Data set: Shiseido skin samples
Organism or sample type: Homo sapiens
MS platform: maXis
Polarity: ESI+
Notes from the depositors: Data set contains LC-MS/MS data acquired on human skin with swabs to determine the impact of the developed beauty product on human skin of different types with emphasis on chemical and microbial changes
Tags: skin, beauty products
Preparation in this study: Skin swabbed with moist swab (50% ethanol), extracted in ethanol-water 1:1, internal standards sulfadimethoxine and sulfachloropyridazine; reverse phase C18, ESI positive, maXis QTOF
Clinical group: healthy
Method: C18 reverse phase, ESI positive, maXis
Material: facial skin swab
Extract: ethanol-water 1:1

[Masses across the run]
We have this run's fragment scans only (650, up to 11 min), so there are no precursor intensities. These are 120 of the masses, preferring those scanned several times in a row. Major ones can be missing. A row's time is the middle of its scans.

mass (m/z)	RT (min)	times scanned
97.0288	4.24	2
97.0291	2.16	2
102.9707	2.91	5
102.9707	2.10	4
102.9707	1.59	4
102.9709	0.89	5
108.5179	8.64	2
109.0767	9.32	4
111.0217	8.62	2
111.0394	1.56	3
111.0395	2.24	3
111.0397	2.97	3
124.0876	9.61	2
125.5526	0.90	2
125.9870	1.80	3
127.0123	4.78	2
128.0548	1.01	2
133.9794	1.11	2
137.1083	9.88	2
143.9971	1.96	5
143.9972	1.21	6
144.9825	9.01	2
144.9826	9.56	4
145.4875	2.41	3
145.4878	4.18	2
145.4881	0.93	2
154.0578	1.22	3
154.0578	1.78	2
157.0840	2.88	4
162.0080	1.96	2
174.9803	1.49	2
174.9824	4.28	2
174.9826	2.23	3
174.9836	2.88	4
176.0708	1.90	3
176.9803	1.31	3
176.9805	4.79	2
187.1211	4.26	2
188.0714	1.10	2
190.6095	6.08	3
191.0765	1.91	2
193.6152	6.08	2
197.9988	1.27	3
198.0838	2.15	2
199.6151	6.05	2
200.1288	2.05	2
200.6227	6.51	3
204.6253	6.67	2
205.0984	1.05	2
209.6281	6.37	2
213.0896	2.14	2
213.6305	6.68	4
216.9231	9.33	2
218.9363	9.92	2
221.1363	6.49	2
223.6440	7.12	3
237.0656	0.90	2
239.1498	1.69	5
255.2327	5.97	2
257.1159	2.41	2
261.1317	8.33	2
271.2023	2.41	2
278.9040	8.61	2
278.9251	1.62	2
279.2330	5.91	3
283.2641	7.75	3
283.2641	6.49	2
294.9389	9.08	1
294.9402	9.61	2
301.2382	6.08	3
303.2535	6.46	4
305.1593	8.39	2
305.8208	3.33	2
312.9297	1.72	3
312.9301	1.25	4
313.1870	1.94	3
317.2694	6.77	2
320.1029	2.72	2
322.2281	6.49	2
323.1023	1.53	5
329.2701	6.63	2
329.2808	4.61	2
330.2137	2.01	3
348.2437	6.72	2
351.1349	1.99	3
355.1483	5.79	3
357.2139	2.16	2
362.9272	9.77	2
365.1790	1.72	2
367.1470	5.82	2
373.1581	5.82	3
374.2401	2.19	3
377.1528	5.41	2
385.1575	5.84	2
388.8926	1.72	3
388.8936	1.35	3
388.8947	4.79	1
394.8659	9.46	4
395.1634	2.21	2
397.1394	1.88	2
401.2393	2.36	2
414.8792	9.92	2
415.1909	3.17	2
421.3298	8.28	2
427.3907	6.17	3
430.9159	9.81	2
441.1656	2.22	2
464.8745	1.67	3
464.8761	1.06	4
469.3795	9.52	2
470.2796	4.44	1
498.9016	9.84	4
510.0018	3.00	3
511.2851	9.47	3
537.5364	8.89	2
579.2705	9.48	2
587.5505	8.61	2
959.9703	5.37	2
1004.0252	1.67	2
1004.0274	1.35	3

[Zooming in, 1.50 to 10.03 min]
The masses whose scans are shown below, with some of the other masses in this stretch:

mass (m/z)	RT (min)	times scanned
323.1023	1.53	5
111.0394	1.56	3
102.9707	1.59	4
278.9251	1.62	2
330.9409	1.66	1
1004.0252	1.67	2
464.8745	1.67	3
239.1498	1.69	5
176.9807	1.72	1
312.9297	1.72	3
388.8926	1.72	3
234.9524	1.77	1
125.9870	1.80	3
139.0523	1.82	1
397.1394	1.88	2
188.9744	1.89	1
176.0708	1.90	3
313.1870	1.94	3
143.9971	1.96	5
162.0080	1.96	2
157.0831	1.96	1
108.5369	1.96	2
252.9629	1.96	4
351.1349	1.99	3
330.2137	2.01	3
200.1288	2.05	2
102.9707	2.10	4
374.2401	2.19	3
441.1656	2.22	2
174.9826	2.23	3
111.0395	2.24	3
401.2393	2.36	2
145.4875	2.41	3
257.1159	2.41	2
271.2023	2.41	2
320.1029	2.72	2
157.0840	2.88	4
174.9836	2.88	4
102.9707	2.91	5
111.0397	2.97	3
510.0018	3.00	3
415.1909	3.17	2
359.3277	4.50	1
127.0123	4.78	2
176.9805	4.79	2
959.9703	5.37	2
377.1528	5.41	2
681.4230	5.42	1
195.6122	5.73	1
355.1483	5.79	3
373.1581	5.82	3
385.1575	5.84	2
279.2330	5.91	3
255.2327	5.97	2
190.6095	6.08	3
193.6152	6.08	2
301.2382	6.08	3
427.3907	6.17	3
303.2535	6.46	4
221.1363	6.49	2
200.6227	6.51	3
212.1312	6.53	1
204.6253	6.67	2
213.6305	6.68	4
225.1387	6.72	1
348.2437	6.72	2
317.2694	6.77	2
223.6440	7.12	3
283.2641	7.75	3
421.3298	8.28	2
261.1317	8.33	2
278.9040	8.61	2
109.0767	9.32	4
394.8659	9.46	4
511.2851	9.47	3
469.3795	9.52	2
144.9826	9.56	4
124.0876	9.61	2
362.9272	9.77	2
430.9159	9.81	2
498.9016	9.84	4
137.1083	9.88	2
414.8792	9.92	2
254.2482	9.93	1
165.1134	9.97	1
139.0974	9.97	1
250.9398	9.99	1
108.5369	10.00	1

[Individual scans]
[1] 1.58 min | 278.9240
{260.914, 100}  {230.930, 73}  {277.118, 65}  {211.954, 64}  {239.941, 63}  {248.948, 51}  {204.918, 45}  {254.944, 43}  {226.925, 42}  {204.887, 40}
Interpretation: Losses from the precursor: H2O to 260.914.

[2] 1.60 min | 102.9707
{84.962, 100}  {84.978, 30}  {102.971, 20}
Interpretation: Reads as inorganic or metal-containing ion. A better scan would help confirm this.

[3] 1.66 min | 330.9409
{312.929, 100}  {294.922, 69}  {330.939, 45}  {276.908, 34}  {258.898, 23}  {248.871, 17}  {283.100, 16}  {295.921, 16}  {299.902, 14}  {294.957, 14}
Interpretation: Losses from the precursor: H2O to 312.929, CH5N to 299.902, 2 H2O to 294.922, 3 H2O to 276.908.

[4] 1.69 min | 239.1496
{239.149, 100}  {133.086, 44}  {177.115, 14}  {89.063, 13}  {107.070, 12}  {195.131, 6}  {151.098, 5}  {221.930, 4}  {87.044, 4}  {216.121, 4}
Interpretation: [M+H]+ of C10H22O6; a weak lead is pentaethylene glycol, OCCOCCOCCOCCOCCO or something close to it.
Ranked candidates for C10H22O6 [M+H]+:
  45% pentaethylene glycol, OCCOCCOCCOCCOCCO
  55% not listed
Peaks:
  239.149: C10H23O6+ (precursor)
  151.098: C6H15O4+ (loss of C4H8O2)
  133.086: C6H13O3+
  107.070: C4H11O3+
  87.044: C4H7O2+

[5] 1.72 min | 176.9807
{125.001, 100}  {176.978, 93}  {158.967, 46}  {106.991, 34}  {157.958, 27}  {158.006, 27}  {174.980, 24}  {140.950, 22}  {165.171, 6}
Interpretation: Probably not a sample metabolite as such: calcium adduct ion, CaC3H4N3O2Na+.

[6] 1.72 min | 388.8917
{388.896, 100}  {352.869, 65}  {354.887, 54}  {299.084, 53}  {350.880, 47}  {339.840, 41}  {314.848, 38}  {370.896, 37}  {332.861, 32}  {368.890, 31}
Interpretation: Losses from the precursor: 2 H2O to 352.869.

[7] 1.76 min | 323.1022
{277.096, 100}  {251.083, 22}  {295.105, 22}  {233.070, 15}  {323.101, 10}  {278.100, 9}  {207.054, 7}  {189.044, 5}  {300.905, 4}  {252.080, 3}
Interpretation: Losses from the precursor: CH2O2 to 277.096. Ranked ion formulas (unconfirmed): C18H15N2O4+ 0.86. If right, neutral C18H14N2O4, [M+H]+. If C18H15N2O4+: fragment formulas: 295.105 C17H15N2O3+, 277.096 C17H13N2O2+, 251.083 C15H11N2O2+, 233.070 C15H9N2O+, 207.054 C13H7N2O+.

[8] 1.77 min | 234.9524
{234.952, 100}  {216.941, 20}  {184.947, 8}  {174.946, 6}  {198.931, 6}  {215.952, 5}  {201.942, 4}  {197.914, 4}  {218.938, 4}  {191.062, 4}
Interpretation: Reads as inorganic or metal-containing ion. A better scan would help confirm this.

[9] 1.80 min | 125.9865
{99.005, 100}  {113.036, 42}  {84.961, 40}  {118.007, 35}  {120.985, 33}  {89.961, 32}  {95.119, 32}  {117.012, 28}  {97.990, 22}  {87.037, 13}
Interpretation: Tentative composition C3H6Cl2N+. A better scan would help confirm this. Some main peaks are unassigned, so the spectrum may be mixed.

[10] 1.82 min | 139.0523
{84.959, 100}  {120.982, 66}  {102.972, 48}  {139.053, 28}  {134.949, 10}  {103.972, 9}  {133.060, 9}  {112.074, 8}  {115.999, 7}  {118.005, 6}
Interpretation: Reads as inorganic or metal-containing ion.

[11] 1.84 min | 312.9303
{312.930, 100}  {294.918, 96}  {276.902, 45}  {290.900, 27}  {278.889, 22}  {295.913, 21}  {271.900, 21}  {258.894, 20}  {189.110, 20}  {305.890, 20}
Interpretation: Reads as inorganic or metal-containing ion. A better scan would help confirm this.

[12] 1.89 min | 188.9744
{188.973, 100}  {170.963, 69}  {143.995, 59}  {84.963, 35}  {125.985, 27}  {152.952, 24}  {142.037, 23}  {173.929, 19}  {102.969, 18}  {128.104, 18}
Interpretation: Reads as inorganic or metal-containing ion. A better scan would help confirm this.

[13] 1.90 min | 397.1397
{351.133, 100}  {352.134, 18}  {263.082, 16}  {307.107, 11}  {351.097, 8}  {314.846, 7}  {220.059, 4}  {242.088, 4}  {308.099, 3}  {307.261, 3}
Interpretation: Losses from the precursor: CH2O2 to 351.133. Ranked ion formulas (unconfirmed): C21H21N2O6+ 0.78. If right, neutral C21H20N2O6, [M+H]+. If C21H21N2O6+: fragment formulas: 351.133 C20H19N2O4+, 351.097 C19H15N2O5+, 307.107 C18H15N2O3+, 263.082 C16H11N2O2+, 220.059 C11H10NO4+.

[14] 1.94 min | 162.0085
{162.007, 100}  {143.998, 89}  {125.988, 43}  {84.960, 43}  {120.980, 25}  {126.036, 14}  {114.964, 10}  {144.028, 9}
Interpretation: Reads as inorganic or metal-containing ion.

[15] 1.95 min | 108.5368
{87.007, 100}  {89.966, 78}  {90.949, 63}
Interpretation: Reads as inorganic or metal-containing ion. A better scan would help confirm this.

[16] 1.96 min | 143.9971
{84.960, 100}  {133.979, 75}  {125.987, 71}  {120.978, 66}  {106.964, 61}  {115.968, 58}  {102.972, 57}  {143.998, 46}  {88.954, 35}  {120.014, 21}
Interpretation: Reads as inorganic or metal-containing ion.

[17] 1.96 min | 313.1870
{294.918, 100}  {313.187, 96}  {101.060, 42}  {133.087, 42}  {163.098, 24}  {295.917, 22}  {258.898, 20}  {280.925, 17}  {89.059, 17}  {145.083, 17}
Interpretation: The ion is C13H29O8+. A better scan would help confirm this. Some main peaks are unassigned, so the spectrum may be mixed.

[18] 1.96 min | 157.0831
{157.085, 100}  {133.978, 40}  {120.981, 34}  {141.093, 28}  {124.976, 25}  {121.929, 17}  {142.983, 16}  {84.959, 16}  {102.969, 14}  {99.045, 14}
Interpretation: Tentative composition C6H14NaO3+. A better scan would help confirm this. Some main peaks are unassigned, so the spectrum may be mixed.

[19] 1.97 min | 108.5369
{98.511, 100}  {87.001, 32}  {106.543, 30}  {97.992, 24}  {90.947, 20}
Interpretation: Reads as inorganic or metal-containing ion. A better scan would help confirm this.

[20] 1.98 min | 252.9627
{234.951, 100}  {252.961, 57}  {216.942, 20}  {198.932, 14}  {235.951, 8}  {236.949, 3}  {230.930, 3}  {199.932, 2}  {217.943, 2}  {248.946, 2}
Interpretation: Reads as inorganic or metal-containing ion.

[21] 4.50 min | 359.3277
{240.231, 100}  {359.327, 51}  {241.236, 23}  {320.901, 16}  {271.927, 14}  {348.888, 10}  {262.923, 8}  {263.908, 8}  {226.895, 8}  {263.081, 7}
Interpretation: [M]+ of C20H43N2O3; a weak lead is CCCCCCCCCCCC(=O)NCCC[N+](C)(C)CC(O)CO or something close to it. Class: Fatty Acyls. A better scan would help confirm this.
Peaks:
  359.327: C20H43N2O3+ (precursor)
  240.231: C15H30NO+

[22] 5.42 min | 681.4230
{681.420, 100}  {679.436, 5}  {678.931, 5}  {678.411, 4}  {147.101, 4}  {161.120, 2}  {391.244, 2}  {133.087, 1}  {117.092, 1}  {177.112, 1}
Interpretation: No annotation.

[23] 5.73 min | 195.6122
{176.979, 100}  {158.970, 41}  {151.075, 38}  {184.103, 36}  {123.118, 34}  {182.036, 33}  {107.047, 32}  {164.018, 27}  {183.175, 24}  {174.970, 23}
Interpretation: No confident match or formula.

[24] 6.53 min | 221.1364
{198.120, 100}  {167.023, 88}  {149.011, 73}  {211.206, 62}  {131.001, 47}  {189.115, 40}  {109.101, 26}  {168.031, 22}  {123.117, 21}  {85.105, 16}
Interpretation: Unknown.

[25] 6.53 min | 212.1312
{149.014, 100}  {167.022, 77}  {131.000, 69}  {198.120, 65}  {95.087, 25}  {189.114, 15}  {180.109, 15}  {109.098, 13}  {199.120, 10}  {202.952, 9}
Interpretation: Small ions: 95.087 C7H11+.

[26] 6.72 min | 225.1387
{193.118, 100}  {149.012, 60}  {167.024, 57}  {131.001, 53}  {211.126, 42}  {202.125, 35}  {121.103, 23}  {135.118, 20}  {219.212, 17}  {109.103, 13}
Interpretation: Small ions: 135.118 C10H15+, 121.103 C9H13+.

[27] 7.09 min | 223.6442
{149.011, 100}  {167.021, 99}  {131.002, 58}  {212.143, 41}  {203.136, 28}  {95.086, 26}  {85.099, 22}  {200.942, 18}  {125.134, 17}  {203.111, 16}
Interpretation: Not annotated.

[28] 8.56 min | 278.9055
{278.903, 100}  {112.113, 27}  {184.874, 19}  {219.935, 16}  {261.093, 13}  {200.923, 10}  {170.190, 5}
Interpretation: Not annotated.

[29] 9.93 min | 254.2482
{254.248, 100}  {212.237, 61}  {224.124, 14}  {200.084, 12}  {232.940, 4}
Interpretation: Tentative composition C16H32NO+.
Peaks:
  254.248: C16H32NO+ (precursor)
  212.237: C14H30N+ (loss of C2H2O)

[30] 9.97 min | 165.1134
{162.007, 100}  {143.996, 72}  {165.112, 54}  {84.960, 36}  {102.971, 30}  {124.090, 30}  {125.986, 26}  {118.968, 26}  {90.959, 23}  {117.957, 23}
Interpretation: Tentative composition C8H13N4+. A better scan would help confirm this. Some main peaks are unassigned, so the spectrum may be mixed.

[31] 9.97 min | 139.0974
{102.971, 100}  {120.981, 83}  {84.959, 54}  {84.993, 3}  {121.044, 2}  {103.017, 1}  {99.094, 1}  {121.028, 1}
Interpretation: Tentative composition C6H11N4+. Some main peaks are unassigned, so the spectrum may be mixed.

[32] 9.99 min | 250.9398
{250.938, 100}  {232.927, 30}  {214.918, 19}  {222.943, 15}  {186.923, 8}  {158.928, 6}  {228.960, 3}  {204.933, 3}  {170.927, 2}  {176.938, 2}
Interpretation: Reads as inorganic or metal-containing ion.

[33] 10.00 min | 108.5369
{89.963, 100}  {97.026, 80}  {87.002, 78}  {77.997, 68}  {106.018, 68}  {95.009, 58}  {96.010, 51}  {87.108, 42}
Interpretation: Reads as inorganic or metal-containing ion. A better scan would help confirm this.

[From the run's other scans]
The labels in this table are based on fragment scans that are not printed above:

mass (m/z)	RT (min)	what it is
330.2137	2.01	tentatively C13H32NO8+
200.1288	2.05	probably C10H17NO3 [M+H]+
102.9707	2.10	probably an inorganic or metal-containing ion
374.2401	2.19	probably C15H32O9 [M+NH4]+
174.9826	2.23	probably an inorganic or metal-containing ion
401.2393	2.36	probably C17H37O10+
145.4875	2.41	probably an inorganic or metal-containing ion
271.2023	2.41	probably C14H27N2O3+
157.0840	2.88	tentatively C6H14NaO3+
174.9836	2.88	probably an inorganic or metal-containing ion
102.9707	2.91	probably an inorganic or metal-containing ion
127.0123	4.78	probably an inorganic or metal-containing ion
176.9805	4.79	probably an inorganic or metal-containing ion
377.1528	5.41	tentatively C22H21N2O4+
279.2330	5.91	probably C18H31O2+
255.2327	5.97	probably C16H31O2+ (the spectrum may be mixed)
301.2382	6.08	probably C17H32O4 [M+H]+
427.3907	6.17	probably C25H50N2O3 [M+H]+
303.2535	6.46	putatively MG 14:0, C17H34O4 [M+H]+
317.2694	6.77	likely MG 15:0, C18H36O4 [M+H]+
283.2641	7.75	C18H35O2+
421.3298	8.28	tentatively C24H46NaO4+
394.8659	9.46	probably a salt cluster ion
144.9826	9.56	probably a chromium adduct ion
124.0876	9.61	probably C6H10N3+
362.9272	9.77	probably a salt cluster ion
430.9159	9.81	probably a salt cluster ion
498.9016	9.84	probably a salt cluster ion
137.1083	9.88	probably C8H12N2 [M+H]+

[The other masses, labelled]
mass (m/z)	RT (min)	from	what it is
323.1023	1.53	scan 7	unknown
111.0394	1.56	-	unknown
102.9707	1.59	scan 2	probably an inorganic or metal-containing ion
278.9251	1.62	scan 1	unknown
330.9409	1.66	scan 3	unknown
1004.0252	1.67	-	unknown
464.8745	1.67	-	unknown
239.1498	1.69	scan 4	tentatively pentaethylene glycol or an isomer, C10H22O6 [M+H]+, usually a lab contaminant
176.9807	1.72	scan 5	probably a calcium adduct ion
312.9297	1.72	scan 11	probably an inorganic or metal-containing ion
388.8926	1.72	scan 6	unknown
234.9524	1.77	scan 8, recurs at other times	probably an inorganic or metal-containing ion (perhaps background, or a peak's tail)
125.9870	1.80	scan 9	tentatively C3H6Cl2N+ (the spectrum may be mixed)
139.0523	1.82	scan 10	probably an inorganic or metal-containing ion
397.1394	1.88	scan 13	unknown
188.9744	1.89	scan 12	probably an inorganic or metal-containing ion
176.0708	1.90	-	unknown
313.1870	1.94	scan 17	probably C13H29O8+ (the spectrum may be mixed)
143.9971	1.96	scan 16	probably an inorganic or metal-containing ion
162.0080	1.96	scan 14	probably an inorganic or metal-containing ion
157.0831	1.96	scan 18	tentatively C6H14NaO3+ (the spectrum may be mixed)
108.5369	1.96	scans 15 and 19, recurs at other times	probably an inorganic or metal-containing ion (perhaps background, or a peak's tail)
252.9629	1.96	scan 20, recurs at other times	probably an inorganic or metal-containing ion (perhaps background, or a peak's tail)
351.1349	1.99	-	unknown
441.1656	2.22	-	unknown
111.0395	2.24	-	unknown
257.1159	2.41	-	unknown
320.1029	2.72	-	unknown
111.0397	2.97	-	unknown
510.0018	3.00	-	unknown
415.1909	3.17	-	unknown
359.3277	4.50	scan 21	tentatively CCCCCCCCCCCC(=O)NCCC[N+](C)(C)CC(O)CO or an isomer, C20H43N2O3 [M]+, usually a lab contaminant
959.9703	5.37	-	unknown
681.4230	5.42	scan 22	unknown
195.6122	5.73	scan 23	unknown
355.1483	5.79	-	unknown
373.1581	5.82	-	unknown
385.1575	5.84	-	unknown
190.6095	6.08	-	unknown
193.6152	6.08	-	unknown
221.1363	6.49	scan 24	unknown
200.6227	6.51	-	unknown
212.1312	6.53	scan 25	unknown
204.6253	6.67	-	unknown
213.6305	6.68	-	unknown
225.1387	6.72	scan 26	unknown
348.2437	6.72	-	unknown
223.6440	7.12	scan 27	unknown
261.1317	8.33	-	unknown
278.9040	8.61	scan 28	unknown
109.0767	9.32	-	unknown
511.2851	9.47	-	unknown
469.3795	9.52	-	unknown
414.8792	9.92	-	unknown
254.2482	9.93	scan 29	tentatively C16H32NO+
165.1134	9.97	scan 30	tentatively C8H13N4+ (the spectrum may be mixed)
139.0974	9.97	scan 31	tentatively C6H11N4+ (the spectrum may be mixed)
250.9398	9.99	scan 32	probably an inorganic or metal-containing ion
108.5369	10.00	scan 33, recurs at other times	probably an inorganic or metal-containing ion (perhaps background, or a peak's tail)